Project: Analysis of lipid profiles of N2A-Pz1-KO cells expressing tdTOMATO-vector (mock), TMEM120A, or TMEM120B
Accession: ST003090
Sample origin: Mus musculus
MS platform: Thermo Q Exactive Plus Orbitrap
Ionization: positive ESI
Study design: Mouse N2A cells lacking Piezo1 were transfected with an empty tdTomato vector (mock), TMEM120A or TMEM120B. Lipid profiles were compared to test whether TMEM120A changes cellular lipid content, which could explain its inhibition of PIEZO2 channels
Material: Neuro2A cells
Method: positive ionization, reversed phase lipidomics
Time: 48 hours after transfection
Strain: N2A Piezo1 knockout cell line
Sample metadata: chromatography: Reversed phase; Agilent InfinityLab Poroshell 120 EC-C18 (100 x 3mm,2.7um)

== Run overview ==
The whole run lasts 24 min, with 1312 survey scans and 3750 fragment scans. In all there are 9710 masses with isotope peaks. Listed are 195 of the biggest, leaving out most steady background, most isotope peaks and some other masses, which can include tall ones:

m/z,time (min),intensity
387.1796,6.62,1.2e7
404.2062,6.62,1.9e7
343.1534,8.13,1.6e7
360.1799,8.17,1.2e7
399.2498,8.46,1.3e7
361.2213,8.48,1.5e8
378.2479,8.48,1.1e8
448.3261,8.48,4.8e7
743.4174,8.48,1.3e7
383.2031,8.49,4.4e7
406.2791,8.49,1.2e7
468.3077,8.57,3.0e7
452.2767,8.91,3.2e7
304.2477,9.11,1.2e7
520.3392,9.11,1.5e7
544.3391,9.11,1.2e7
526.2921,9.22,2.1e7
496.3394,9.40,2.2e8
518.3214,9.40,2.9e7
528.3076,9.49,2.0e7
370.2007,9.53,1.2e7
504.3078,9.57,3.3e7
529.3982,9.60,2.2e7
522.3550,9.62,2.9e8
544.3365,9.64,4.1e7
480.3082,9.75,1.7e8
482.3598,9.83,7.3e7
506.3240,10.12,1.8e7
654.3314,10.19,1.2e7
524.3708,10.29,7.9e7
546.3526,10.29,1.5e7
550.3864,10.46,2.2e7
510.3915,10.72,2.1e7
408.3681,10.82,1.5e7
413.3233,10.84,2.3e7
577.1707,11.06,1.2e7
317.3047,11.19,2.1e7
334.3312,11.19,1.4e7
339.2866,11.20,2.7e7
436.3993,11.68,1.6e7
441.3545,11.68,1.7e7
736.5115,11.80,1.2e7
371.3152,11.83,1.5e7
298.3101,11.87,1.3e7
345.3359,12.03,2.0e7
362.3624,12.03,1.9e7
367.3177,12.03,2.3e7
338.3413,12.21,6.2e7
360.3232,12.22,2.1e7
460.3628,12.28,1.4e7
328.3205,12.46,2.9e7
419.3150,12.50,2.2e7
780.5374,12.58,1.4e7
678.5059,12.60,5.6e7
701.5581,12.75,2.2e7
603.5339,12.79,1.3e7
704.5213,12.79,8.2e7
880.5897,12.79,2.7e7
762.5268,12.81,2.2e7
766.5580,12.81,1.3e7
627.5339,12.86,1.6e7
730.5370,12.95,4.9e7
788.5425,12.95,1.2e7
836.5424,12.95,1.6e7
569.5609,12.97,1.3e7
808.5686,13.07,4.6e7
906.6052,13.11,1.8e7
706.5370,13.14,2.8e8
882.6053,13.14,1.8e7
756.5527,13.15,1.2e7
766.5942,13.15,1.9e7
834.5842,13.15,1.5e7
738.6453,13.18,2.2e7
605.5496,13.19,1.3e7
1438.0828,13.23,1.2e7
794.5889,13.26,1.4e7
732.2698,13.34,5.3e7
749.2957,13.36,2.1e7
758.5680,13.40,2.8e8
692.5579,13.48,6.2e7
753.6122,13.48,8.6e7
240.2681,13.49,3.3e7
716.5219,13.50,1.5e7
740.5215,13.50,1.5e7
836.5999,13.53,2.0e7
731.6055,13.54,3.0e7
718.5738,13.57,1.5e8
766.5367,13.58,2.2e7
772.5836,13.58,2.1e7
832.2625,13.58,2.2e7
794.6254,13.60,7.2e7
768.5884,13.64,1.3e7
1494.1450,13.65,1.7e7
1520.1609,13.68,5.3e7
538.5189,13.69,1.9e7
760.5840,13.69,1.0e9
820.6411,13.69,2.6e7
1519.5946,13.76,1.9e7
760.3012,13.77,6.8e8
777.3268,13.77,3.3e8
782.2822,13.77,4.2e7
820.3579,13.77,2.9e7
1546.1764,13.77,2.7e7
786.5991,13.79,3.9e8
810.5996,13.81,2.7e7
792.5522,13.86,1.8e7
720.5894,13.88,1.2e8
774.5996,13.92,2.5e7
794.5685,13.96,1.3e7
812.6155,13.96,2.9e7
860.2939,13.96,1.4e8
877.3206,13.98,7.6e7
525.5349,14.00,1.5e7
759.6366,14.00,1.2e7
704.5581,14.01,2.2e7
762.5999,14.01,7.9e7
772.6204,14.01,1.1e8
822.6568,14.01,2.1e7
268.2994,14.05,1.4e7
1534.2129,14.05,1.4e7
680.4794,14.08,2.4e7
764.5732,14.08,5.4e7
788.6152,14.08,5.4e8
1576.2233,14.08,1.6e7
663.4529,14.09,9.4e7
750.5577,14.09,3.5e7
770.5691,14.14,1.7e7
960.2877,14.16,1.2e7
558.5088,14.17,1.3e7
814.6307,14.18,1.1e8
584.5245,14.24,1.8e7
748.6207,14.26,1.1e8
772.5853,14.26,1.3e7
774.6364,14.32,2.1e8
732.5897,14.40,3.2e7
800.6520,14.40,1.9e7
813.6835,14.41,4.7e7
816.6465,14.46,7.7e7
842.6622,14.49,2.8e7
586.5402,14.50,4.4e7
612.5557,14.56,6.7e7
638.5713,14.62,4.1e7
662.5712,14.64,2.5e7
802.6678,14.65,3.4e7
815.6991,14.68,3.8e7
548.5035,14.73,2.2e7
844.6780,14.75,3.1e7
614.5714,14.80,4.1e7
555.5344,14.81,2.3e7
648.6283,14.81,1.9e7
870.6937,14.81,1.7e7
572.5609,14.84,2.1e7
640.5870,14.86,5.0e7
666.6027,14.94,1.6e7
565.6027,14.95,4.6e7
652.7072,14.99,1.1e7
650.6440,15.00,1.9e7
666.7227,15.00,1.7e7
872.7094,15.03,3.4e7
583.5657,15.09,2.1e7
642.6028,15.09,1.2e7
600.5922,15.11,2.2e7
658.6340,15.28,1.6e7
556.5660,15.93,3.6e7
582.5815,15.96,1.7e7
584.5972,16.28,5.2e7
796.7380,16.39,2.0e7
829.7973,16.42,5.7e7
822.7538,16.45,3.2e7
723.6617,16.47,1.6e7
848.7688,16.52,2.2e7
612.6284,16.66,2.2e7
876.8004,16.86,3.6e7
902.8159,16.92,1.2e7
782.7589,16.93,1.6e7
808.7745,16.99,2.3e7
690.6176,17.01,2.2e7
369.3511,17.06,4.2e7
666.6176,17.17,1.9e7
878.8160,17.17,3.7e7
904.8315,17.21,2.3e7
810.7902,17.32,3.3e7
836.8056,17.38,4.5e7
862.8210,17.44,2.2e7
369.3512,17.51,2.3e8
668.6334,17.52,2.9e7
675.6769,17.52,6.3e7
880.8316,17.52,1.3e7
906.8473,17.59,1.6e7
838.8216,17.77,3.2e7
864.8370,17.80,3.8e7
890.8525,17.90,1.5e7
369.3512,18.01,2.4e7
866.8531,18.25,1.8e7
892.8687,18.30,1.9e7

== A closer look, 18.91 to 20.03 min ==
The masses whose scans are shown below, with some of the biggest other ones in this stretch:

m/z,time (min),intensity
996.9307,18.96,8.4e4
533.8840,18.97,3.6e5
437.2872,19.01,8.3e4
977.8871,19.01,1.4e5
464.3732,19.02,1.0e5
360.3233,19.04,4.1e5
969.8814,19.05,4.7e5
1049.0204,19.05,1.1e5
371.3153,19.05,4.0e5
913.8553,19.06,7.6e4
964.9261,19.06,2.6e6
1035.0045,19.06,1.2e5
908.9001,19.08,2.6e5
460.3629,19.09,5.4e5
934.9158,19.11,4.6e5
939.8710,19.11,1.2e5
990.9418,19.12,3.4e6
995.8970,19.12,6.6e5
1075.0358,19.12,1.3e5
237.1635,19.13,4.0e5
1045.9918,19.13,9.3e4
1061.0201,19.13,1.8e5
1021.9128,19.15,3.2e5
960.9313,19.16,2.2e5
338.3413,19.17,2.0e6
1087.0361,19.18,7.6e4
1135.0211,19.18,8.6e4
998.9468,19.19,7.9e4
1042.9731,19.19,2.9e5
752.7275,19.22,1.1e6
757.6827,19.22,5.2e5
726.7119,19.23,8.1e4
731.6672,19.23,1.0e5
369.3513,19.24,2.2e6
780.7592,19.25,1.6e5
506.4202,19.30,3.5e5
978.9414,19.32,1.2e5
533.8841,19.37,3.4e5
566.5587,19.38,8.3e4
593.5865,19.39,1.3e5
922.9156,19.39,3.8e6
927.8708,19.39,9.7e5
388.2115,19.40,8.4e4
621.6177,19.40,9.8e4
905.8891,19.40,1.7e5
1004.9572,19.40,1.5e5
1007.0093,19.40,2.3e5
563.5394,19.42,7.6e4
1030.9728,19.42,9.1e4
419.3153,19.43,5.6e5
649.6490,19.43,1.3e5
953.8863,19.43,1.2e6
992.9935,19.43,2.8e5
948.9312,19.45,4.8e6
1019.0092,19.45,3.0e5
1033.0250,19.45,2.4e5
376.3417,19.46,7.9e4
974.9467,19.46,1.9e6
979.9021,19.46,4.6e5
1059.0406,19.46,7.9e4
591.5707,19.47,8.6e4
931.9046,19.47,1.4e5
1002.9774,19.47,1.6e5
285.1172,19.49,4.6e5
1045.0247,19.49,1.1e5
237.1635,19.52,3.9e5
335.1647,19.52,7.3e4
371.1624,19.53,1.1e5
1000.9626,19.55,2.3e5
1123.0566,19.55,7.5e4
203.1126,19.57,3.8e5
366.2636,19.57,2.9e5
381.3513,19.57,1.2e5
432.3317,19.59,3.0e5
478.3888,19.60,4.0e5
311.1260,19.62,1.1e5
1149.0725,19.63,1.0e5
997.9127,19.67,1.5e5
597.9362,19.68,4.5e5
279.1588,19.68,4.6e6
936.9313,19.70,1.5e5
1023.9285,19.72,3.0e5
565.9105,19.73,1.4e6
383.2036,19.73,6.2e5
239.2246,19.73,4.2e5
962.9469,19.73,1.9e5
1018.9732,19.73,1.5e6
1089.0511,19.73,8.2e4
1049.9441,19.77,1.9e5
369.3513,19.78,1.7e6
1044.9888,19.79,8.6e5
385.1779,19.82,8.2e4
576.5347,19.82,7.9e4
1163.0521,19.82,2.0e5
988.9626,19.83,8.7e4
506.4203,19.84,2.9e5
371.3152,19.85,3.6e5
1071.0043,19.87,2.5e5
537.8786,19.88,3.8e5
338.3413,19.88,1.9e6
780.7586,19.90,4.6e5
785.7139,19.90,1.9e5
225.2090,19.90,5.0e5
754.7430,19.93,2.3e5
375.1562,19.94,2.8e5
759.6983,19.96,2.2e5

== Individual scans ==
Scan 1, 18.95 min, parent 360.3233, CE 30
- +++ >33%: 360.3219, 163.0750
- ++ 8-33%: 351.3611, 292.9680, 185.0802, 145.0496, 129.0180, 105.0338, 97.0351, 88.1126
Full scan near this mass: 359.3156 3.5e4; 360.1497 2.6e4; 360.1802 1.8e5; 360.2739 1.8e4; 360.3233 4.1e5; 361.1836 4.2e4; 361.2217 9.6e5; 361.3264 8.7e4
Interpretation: Fragments with one fitting formula: 145.0496 C6H9O4+, 88.1126 C5H14N+.

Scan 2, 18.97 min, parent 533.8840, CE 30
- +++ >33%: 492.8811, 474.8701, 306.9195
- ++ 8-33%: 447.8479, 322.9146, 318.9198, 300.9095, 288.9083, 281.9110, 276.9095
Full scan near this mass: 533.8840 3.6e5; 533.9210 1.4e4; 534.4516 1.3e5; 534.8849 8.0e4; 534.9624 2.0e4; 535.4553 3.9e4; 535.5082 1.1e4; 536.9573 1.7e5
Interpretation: Reads as inorganic or metal-containing ion. Estimated probability 0.80.

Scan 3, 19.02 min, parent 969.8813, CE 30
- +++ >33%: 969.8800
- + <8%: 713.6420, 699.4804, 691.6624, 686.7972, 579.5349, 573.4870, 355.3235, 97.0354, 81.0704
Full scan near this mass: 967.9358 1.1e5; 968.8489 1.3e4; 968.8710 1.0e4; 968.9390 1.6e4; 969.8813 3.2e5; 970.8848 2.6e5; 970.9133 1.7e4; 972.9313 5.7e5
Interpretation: Ion formula probably C61H118NaO6+.
Assigned peaks: m/z 969.8800 precursor; m/z 713.6420 C45H86NaO4+; m/z 691.6624 C45H87O4+; m/z 573.4870 C35H66NaO4+; m/z 81.0704 C6H9+

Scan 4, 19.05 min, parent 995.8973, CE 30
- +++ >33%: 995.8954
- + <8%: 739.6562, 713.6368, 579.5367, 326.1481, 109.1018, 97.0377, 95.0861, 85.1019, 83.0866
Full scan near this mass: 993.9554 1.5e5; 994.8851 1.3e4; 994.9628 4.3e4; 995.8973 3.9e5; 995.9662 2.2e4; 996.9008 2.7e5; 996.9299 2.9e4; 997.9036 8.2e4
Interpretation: Ion formula probably C63H120NaO6+.
Assigned peaks: m/z 995.8954 precursor; m/z 579.5367 C37H71O4+; m/z 109.1018 C8H13+; m/z 95.0861 C7H11+; m/z 85.1019 C6H13+; m/z 83.0866 C6H11+

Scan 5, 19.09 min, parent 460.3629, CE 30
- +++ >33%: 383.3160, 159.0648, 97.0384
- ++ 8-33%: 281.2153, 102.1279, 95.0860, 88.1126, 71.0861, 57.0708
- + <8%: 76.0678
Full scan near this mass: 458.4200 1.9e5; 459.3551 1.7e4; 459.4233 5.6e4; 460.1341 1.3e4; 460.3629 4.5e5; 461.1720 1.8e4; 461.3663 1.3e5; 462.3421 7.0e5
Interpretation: Ion formula probably C25H50NO6+.
Assigned peaks: m/z 383.3160 C23H43O4+ loss of C2H7NO2; m/z 159.0648 C7H11O4+; m/z 95.0860 C7H11+; m/z 71.0861 C5H11+; m/z 57.0708 C4H9+

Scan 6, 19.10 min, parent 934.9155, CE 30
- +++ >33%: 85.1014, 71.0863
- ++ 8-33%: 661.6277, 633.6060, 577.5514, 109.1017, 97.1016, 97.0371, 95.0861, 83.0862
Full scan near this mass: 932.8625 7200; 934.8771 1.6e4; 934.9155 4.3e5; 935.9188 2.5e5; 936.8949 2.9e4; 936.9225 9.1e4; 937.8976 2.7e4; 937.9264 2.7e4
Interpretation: Fragments with one fitting formula: 109.1017 C8H13+, 97.1016 C7H13+, 95.0861 C7H11+, 85.1014 C6H13+, 83.0862 C6H11+.

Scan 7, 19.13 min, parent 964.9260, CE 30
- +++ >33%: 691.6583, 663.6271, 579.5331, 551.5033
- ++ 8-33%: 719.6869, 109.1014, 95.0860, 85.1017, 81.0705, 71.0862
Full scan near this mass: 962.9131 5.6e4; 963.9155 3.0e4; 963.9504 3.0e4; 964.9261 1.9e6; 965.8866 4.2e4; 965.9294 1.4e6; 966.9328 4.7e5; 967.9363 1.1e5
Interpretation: Lipid: TG 58:0 (C61H118O6, [M+NH4]+).
Assigned peaks: m/z 551.5033 C35H67O4+; m/z 109.1014 C8H13+; m/z 95.0860 C7H11+; m/z 85.1017 C6H13+; m/z 81.0705 C6H9+; m/z 71.0862 C5H11+

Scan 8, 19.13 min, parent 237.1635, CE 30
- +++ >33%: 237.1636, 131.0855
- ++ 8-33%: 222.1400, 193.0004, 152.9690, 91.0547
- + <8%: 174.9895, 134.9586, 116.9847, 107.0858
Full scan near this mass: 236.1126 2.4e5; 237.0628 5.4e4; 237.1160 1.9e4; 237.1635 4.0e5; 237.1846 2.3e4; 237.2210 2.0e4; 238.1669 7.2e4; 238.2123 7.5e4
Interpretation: Ion formula probably C18H21+. Estimated probability 0.70.
Ranked candidates for C18H22O [M+H-H2O]+: 1,1-bis(3,5-dimethylphenyl)ethanol, Cc1cc(C)cc(C(C)(O)c2cc(C)cc(C)c2)c1: 21%; 1,1-bis(2,5-dimethylphenyl)ethanol, Cc1ccc(C)c(C(C)(O)c2cc(C)ccc2C)c1: 4%; 1,1-bis(2,6-dimethylphenyl)ethanol, Cc1cccc(C)c1C(C)(O)c1c(C)cccc1C: 4%; something else: 71%
Assigned peaks: m/z 237.1636 precursor; m/z 131.0855 C10H11+; m/z 107.0858 C8H11+; m/z 91.0547 C7H7+

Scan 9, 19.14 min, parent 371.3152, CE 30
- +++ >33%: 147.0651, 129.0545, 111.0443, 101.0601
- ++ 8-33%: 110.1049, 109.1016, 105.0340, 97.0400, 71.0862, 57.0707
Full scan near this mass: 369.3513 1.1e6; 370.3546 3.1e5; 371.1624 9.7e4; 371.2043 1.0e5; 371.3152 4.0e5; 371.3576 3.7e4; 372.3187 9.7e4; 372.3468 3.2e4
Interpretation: Tentatively Di(2-ethylhexyl) adipate, CCCCC(CC)COC(=O)CCCCC(=O)OCC(CC)CCCC (C22H42O4, [M+H]+). Estimated probability 0.69. Likely class: Fatty Acyls.
Ranked candidates for C22H42O4 [M+H]+: Di(2-ethylhexyl) adipate, CCCCC(CC)COC(=O)CCCCC(=O)OCC(CC)CCCC: 69%; something else: 31%
Assigned peaks: m/z 147.0651 C6H11O4+; m/z 129.0545 C6H9O3+; m/z 111.0443 C6H7O2+; m/z 109.1016 C8H13+; m/z 105.0340 C7H5O+; m/z 101.0601 C5H9O2+; m/z 71.0862 C5H11+; m/z 57.0707 C4H9+

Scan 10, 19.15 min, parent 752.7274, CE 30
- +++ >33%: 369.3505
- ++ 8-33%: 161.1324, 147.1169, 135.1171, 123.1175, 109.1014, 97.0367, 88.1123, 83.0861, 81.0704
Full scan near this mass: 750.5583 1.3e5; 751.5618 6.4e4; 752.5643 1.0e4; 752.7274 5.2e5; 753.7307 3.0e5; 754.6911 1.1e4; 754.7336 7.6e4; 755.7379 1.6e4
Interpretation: Ion formula C51H94NO2+; adduct and structure open.

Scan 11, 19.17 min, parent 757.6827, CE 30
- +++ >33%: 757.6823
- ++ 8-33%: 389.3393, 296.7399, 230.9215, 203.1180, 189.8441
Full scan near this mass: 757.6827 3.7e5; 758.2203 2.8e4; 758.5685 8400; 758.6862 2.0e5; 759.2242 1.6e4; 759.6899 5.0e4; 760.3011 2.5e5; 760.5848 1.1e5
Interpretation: Ion formula C51H90NaO2+; adduct and structure open. Another ion of the same compound would help confirm this.

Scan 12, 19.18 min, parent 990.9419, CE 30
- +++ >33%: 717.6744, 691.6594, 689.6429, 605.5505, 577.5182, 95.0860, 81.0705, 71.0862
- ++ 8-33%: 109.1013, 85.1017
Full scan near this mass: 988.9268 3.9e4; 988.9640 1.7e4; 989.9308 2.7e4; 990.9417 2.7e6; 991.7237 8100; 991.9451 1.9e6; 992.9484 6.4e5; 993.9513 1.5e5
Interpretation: Lipid: TG 60:1 (C63H120O6, [M+NH4]+).
Assigned peaks: m/z 605.5505 C39H73O4+; m/z 109.1013 C8H13+; m/z 95.0860 C7H11+; m/z 85.1017 C6H13+; m/z 81.0705 C6H9+; m/z 71.0862 C5H11+

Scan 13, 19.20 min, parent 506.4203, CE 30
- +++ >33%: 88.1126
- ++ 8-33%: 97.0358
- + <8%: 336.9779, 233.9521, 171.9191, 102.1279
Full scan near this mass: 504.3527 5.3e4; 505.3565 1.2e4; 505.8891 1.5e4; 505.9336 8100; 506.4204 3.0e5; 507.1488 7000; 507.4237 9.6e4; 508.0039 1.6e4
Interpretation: Tentative formulas, best first: C31H56NO4+ 0.74. Assuming C31H56NO4+: assigned ions: 102.1279 C6H16N+, 88.1126 C5H14N+.

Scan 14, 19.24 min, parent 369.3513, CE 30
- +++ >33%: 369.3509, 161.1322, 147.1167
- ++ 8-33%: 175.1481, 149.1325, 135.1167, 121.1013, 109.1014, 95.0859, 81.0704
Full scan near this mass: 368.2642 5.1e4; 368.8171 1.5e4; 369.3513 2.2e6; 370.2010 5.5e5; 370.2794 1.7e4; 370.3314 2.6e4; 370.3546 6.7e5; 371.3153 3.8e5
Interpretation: Tentatively 5-beta-cholestan-3-beta,6-beta-diol, CC(C)CCCC(C)C1CCC2C3CC(O)C4CC(O)CCC4(C)C3CCC12C or a related isomer (C27H48O2, [M+H-2H2O]+). Estimated probability 0.68. Likely class: Steroids and steroid derivatives.
Assigned peaks: m/z 369.3509 precursor; m/z 175.1481 C13H19+; m/z 161.1322 C12H17+; m/z 149.1325 C11H17+; m/z 147.1167 C11H15+; m/z 135.1167 C10H15+; m/z 121.1013 C9H13+; m/z 109.1014 C8H13+; m/z 95.0859 C7H11+; m/z 81.0704 C6H9+

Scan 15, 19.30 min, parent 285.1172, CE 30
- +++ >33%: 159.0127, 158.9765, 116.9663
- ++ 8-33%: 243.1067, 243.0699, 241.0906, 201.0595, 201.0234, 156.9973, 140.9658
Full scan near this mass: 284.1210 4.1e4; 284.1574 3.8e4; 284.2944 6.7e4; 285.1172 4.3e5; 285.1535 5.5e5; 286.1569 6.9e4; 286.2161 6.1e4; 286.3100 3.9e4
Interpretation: Not annotated. The spectrum may be mixed.

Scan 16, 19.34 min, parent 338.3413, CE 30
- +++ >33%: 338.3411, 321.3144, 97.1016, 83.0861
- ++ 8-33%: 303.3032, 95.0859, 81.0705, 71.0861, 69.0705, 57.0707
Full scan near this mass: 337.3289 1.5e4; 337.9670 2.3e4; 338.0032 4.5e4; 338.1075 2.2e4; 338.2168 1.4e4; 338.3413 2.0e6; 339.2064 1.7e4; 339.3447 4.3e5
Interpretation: Ion C22H44NO+, likely [M+H]+ of C22H43NO; structure open. Estimated probability 0.94. Likely class: Fatty Acyls.
Assigned peaks: m/z 338.3411 precursor; m/z 97.1016 C7H13+; m/z 95.0859 C7H11+; m/z 83.0861 C6H11+; m/z 81.0705 C6H9+; m/z 71.0861 C5H11+; m/z 69.0705 C5H9+; m/z 57.0707 C4H9+

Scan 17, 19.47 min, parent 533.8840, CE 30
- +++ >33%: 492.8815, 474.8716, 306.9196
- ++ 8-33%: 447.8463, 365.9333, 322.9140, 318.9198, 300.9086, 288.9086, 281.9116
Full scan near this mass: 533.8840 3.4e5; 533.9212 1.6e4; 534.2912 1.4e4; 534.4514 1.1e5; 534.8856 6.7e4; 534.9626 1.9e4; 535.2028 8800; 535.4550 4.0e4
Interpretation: Reads as inorganic or metal-containing ion. Estimated probability 0.80.

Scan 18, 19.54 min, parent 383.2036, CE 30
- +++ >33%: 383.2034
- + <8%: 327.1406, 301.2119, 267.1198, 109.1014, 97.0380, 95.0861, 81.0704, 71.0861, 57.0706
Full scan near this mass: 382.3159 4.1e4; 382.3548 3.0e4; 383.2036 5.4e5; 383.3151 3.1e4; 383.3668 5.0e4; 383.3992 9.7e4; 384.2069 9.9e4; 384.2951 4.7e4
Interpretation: Ion formula C18H32NaO7+; adduct and structure open. A better scan would help confirm this.

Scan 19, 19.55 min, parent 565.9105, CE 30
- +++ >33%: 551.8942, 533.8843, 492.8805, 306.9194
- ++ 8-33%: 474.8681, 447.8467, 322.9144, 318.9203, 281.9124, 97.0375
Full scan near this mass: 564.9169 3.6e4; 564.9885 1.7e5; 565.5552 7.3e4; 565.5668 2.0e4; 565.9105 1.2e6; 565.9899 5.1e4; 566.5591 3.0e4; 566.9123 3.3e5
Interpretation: Reads as inorganic or metal-containing ion. Estimated probability 0.80.

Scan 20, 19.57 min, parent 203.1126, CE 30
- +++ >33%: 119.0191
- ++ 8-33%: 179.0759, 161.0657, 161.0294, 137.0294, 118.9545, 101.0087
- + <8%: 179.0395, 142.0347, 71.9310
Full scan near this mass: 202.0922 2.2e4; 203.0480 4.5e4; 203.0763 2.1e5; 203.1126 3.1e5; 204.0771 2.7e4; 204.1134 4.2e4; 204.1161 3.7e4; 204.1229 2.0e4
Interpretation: Probably not a sample metabolite as such: magnesium adduct ion, MgC8H19O4+. Estimated probability 0.80. The spectrum may be mixed.

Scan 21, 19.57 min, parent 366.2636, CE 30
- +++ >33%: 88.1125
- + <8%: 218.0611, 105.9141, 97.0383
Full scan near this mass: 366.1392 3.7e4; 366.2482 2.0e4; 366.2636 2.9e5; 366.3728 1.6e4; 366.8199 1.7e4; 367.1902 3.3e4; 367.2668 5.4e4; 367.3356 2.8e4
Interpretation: Ion formula probably C21H36NO4+. Estimated probability 0.78.
Assigned peaks: m/z 88.1125 C5H14N+

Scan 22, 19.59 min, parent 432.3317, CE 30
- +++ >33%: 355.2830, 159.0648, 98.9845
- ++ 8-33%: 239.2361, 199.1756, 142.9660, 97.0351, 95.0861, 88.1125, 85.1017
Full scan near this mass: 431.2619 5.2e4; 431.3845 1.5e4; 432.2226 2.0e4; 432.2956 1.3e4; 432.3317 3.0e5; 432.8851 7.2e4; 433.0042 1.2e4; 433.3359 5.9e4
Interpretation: Ion formula probably C23H46NO6+.

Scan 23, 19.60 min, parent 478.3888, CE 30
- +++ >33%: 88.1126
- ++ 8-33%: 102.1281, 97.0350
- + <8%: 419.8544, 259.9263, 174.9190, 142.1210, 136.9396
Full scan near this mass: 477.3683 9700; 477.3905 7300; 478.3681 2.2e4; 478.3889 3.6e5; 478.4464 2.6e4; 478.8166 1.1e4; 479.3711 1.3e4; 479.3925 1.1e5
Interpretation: Tentative formulas, best first: C29H52NO4+ 0.78. Assuming C29H52NO4+: fragments: 102.1281 C6H16N+, 88.1126 C5H14N+.

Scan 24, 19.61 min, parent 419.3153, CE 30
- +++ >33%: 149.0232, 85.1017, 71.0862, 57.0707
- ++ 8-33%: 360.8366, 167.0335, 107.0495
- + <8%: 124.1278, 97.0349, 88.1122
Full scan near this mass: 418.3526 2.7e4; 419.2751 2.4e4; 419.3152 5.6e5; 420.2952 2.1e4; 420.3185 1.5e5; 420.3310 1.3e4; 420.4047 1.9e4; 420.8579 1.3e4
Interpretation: Fragments with one fitting formula: 107.0495 C7H7O+, 85.1017 C6H13+.

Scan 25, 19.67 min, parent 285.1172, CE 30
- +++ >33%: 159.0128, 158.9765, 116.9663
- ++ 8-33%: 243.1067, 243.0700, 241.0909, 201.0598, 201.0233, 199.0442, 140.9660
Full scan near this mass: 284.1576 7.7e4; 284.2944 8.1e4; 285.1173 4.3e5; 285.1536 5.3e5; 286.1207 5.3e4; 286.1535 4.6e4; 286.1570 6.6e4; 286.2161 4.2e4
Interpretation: Unassigned. The spectrum may be mixed.

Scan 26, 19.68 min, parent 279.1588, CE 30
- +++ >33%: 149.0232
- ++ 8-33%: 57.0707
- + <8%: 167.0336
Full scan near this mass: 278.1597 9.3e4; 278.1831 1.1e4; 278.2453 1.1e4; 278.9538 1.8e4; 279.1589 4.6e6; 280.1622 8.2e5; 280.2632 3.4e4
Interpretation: Ion C16H23O4+, likely [M+H]+ of C16H22O4; structure open. Estimated probability 1.00. Likely class: Benzene and substituted derivatives.
Assigned peaks: m/z 149.0232 C8H5O3+; m/z 57.0707 C4H9+

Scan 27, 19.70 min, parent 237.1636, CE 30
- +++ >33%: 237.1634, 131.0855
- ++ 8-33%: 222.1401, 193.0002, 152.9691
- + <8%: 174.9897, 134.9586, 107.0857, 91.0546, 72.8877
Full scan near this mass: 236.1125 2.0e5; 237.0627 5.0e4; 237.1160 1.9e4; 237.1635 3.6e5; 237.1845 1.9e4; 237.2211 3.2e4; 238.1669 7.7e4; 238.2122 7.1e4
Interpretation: Ion formula probably C18H21+. Estimated probability 0.70.
Ranked candidates for C18H22O [M+H-H2O]+: 1,1-bis(3,5-dimethylphenyl)ethanol, Cc1cc(C)cc(C(C)(O)c2cc(C)cc(C)c2)c1: 21%; 1,1-bis(2,5-dimethylphenyl)ethanol, Cc1ccc(C)c(C(C)(O)c2cc(C)ccc2C)c1: 4%; 1,1-bis(2,6-dimethylphenyl)ethanol, Cc1cccc(C)c1C(C)(O)c1c(C)cccc1C: 4%; something else: 71%
Assigned peaks: m/z 237.1634 precursor; m/z 222.1401 C17H18+•; m/z 131.0855 C10H11+; m/z 107.0857 C8H11+; m/z 91.0546 C7H7+

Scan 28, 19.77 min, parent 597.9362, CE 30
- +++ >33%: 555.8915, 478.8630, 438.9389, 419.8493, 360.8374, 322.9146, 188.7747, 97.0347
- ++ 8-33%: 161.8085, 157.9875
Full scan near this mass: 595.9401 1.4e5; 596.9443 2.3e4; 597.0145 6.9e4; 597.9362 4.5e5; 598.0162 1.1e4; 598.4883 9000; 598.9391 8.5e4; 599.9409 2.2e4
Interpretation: Reads as inorganic or metal-containing ion. Estimated probability 0.80.

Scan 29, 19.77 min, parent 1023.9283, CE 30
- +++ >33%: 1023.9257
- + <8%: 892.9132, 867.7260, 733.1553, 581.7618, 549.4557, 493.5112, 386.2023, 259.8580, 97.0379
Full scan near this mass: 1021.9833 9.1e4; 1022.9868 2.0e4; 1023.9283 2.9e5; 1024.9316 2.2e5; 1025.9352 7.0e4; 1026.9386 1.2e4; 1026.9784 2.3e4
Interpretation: Ion formula C65H124NaO6+; adduct and structure open. Another ion of the same compound would help confirm this.

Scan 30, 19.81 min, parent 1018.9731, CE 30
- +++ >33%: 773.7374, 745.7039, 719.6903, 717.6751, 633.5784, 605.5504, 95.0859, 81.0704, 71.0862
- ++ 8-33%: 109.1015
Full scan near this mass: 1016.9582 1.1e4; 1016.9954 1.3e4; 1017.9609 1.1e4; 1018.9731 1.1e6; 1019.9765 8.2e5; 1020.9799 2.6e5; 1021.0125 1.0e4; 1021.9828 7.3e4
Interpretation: [M+NH4]+ of TG 62:1, C65H124O6 (rule-based lipid annotation). Only the total of carbons and double bonds is known.
Assigned peaks: m/z 605.5504 C39H73O4+; m/z 109.1015 C8H13+; m/z 95.0859 C7H11+; m/z 81.0704 C6H9+; m/z 71.0862 C5H11+

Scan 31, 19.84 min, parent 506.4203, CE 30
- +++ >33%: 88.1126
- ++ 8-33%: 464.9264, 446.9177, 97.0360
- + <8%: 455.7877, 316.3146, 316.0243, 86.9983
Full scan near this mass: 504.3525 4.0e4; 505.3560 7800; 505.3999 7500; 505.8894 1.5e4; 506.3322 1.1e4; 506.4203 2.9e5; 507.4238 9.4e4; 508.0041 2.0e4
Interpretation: Fragments with one fitting formula: 88.1126 C5H14N+. Tentative formulas, best first: C31H56NO4+ 0.55.

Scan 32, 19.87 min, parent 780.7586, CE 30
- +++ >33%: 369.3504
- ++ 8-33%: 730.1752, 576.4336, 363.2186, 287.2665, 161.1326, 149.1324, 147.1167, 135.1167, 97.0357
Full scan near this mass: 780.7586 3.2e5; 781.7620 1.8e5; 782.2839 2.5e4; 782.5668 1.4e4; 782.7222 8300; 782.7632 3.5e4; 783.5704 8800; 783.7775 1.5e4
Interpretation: Ion formula C53H98NO2+; adduct and structure open.

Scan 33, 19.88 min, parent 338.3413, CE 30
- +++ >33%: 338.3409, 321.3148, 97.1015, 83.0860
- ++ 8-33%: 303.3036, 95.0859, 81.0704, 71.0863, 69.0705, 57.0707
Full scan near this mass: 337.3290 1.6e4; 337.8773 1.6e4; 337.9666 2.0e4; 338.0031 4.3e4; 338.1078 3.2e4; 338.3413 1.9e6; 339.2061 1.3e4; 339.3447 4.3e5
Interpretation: Likely the lipid FA 22:1 amide (C22H43NO, [M+H]+). Estimated probability 0.85.
Assigned peaks: m/z 338.3409 precursor; m/z 97.1015 C7H13+; m/z 95.0859 C7H11+; m/z 83.0860 C6H11+; m/z 81.0704 C6H9+; m/z 71.0863 C5H11+; m/z 69.0705 C5H9+; m/z 57.0707 C4H9+

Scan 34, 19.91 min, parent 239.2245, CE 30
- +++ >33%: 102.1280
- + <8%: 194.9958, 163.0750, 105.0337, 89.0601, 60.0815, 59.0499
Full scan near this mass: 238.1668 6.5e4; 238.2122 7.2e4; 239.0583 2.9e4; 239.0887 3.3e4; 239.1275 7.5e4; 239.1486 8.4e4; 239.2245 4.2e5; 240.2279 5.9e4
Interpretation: Fragments with one fitting formula: 102.1280 C6H16N+.

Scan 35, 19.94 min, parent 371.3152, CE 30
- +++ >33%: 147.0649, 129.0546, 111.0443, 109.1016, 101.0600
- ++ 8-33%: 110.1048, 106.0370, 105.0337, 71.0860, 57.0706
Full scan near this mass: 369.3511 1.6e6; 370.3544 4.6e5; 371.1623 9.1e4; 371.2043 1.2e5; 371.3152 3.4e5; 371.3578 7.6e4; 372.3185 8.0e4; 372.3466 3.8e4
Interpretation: Tentatively Di(2-ethylhexyl) adipate, CCCCC(CC)COC(=O)CCCCC(=O)OCC(CC)CCCC (C22H42O4, [M+H]+). Estimated probability 0.68. Likely class: Fatty Acyls.
Ranked candidates for C22H42O4 [M+H]+: Di(2-ethylhexyl) adipate, CCCCC(CC)COC(=O)CCCCC(=O)OCC(CC)CCCC: 68%; something else: 32%
Assigned peaks: m/z 147.0649 C6H11O4+; m/z 129.0546 C6H9O3+; m/z 111.0443 C6H7O2+; m/z 109.1016 C8H13+; m/z 105.0337 C7H5O+; m/z 101.0600 C5H9O2+; m/z 71.0860 C5H11+; m/z 57.0706 C4H9+

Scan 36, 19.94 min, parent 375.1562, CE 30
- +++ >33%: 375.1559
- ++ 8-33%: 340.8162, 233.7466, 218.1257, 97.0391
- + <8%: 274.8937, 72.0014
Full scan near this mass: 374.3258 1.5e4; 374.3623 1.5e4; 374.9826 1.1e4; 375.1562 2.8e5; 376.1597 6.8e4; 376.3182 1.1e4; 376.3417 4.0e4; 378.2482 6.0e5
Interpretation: Ion formula C22H24NaO4+; adduct and structure open. Another ion of the same compound would help confirm this.

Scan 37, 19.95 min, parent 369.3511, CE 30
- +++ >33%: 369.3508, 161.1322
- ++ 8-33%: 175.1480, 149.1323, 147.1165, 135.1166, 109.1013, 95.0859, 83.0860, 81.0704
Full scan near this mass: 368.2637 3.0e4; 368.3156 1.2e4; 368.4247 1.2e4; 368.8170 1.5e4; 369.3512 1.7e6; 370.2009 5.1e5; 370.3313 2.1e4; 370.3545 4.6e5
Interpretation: Tentatively 5-beta-cholestan-3-beta,6-beta-diol, CC(C)CCCC(C)C1CCC2C3CC(O)C4CC(O)CCC4(C)C3CCC12C or a related isomer (C27H48O2, [M+H-2H2O]+). Estimated probability 0.68. Likely class: Steroids and steroid derivatives.
Assigned peaks: m/z 369.3508 precursor; m/z 175.1480 C13H19+; m/z 161.1322 C12H17+; m/z 149.1323 C11H17+; m/z 147.1165 C11H15+; m/z 135.1166 C10H15+; m/z 109.1013 C8H13+; m/z 95.0859 C7H11+; m/z 83.0860 C6H11+; m/z 81.0704 C6H9+

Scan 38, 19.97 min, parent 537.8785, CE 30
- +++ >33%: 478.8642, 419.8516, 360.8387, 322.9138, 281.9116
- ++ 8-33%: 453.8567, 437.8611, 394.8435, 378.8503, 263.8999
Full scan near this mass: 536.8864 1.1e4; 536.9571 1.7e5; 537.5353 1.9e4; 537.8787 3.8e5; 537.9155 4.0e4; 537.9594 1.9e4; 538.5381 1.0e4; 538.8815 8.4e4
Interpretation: Reads as inorganic or metal-containing ion. Estimated probability 0.80.

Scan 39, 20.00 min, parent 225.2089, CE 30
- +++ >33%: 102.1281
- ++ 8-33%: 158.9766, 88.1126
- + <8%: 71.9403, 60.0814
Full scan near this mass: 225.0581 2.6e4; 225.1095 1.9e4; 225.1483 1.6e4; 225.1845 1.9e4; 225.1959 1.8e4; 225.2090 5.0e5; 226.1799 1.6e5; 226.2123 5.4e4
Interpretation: Fragments with one fitting formula: 102.1281 C6H16N+, 88.1126 C5H14N+.

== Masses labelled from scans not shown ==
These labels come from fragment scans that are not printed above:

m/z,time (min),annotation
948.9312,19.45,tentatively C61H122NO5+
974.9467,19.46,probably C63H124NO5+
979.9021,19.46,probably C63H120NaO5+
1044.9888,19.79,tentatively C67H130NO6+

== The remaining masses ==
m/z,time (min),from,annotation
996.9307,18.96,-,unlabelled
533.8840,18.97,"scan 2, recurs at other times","probably an inorganic or metal-containing ion (perhaps background, or a peak's tail)"
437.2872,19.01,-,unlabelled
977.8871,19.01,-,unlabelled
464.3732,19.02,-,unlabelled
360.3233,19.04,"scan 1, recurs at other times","unlabelled (perhaps background, or a peak's tail)"
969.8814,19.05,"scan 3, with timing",probably [M+Na]+ of the molecule that gives 964.9261 (TG 58:0)
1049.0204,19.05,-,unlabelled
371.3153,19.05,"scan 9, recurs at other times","tentatively Di(2-ethylhexyl) adipate, C22H42O4 [M+H]+, usually a lab contaminant (perhaps background, or a peak's tail)"
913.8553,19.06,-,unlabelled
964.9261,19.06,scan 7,"TG 58:0, C61H118O6 [M+NH4]+"
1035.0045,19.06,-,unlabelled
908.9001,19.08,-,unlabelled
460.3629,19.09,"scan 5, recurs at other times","tentatively C25H50NO6+ (perhaps background, or a peak's tail)"
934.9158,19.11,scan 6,unlabelled
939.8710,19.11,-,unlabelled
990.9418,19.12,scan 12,"TG 60:1, C63H120O6 [M+NH4]+"
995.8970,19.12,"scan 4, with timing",probably [M+Na]+ of the molecule that gives 990.9418 (TG 60:1)
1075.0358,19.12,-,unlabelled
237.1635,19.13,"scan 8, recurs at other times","tentatively C18H21+ (perhaps background, or a peak's tail)"
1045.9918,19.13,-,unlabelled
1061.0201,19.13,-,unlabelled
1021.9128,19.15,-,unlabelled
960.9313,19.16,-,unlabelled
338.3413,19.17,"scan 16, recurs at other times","probably C22H43NO [M+H]+ (perhaps background, or a peak's tail)"
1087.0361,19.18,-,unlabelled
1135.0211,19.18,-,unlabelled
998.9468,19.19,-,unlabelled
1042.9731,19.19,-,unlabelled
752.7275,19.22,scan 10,probably C51H94NO2+
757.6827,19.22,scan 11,probably C51H90NaO2+
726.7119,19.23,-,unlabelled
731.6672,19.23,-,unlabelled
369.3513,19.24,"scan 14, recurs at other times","tentatively 5-beta-cholestan-3-beta,6-beta-diol or an isomer, C27H48O2 [M+H-2H2O]+ (perhaps background, or a peak's tail)"
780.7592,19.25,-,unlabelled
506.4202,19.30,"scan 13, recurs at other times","unlabelled (perhaps background, or a peak's tail)"
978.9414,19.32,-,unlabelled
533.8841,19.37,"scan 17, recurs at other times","probably an inorganic or metal-containing ion (perhaps background, or a peak's tail)"
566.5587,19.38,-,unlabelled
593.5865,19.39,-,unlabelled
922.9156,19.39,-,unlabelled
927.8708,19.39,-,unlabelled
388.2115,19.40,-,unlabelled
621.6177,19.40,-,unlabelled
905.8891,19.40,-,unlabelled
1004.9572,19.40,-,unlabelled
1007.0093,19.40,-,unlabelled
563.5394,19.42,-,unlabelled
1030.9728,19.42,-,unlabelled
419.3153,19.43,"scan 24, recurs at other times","unlabelled (perhaps background, or a peak's tail)"
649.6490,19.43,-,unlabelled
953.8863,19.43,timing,probably [M+Na]+ of the molecule that gives 948.9312 (tentatively C61H118O5)
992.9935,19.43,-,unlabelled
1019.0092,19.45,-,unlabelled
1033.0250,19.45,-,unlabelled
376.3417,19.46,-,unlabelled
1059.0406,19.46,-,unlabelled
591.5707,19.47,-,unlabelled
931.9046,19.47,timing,probably [M+H]+ of the molecule that gives 948.9312 (tentatively C61H118O5)
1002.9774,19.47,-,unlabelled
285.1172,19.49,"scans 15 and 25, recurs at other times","unlabelled (perhaps background, or a peak's tail)"
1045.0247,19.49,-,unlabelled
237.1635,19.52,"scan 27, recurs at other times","tentatively C18H21+ (perhaps background, or a peak's tail)"
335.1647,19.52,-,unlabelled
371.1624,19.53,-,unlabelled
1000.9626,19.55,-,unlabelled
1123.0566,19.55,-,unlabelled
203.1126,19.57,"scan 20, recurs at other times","probably a magnesium adduct ion (perhaps background, or a peak's tail)"
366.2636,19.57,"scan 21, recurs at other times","tentatively C21H36NO4+ (perhaps background, or a peak's tail)"
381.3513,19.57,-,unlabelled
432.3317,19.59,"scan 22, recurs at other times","tentatively C23H46NO6+ (perhaps background, or a peak's tail)"
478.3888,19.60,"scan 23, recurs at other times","unlabelled (perhaps background, or a peak's tail)"
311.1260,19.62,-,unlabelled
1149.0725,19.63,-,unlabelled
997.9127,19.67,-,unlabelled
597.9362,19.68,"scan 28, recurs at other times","probably an inorganic or metal-containing ion (perhaps background, or a peak's tail)"
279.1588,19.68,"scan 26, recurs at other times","probably C16H22O4 [M+H]+ (perhaps background, or a peak's tail)"
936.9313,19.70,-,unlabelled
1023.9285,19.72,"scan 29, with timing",probably [M+Na]+ of the molecule that gives 1018.9732 (TG 62:1)
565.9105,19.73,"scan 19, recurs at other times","probably an inorganic or metal-containing ion (perhaps background, or a peak's tail)"
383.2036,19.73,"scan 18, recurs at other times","probably C18H32NaO7+ (perhaps background, or a peak's tail)"
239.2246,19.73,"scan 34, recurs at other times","unlabelled (perhaps background, or a peak's tail)"
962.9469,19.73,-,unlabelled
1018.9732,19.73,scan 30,"TG 62:1, C65H124O6 [M+NH4]+"
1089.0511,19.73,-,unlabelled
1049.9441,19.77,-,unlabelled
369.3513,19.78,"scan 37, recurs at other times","tentatively 5-beta-cholestan-3-beta,6-beta-diol or an isomer, C27H48O2 [M+H-2H2O]+ (perhaps background, or a peak's tail)"
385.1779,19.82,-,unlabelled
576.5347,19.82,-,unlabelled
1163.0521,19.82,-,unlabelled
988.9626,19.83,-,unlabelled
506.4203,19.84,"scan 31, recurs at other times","unlabelled (perhaps background, or a peak's tail)"
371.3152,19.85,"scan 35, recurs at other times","tentatively Di(2-ethylhexyl) adipate, C22H42O4 [M+H]+, usually a lab contaminant (perhaps background, or a peak's tail)"
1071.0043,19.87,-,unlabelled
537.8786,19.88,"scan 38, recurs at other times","probably an inorganic or metal-containing ion (perhaps background, or a peak's tail)"
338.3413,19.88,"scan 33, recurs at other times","likely FA 22:1 amide, C22H43NO [M+H]+, usually a lab contaminant (perhaps background, or a peak's tail)"
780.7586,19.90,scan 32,probably C53H98NO2+
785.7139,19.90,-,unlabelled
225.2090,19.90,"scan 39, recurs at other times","unlabelled (perhaps background, or a peak's tail)"
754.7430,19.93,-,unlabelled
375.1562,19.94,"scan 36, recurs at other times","probably C22H24NaO4+ (perhaps background, or a peak's tail)"
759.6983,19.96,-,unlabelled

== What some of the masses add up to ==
- At 19.06 min, 2 masses probably come from one molecule, TG 58:0 (C61H118O6): 964.9261 [M+NH4]+ and 969.8814 [M+Na]+.
- At 19.12 min, 2 masses probably come from one molecule, TG 60:1 (C63H120O6): 990.9418 [M+NH4]+ and 995.8970 [M+Na]+.
- At 19.45 min, 3 masses probably come from one molecule, C61H118O5: 948.9312 [M+NH4]+, 931.9046 [M+H]+ and 953.8863 [M+Na]+.
- At 19.73 min, 2 masses probably come from one molecule, TG 62:1 (C65H124O6): 1018.9732 [M+NH4]+ and 1023.9285 [M+Na]+.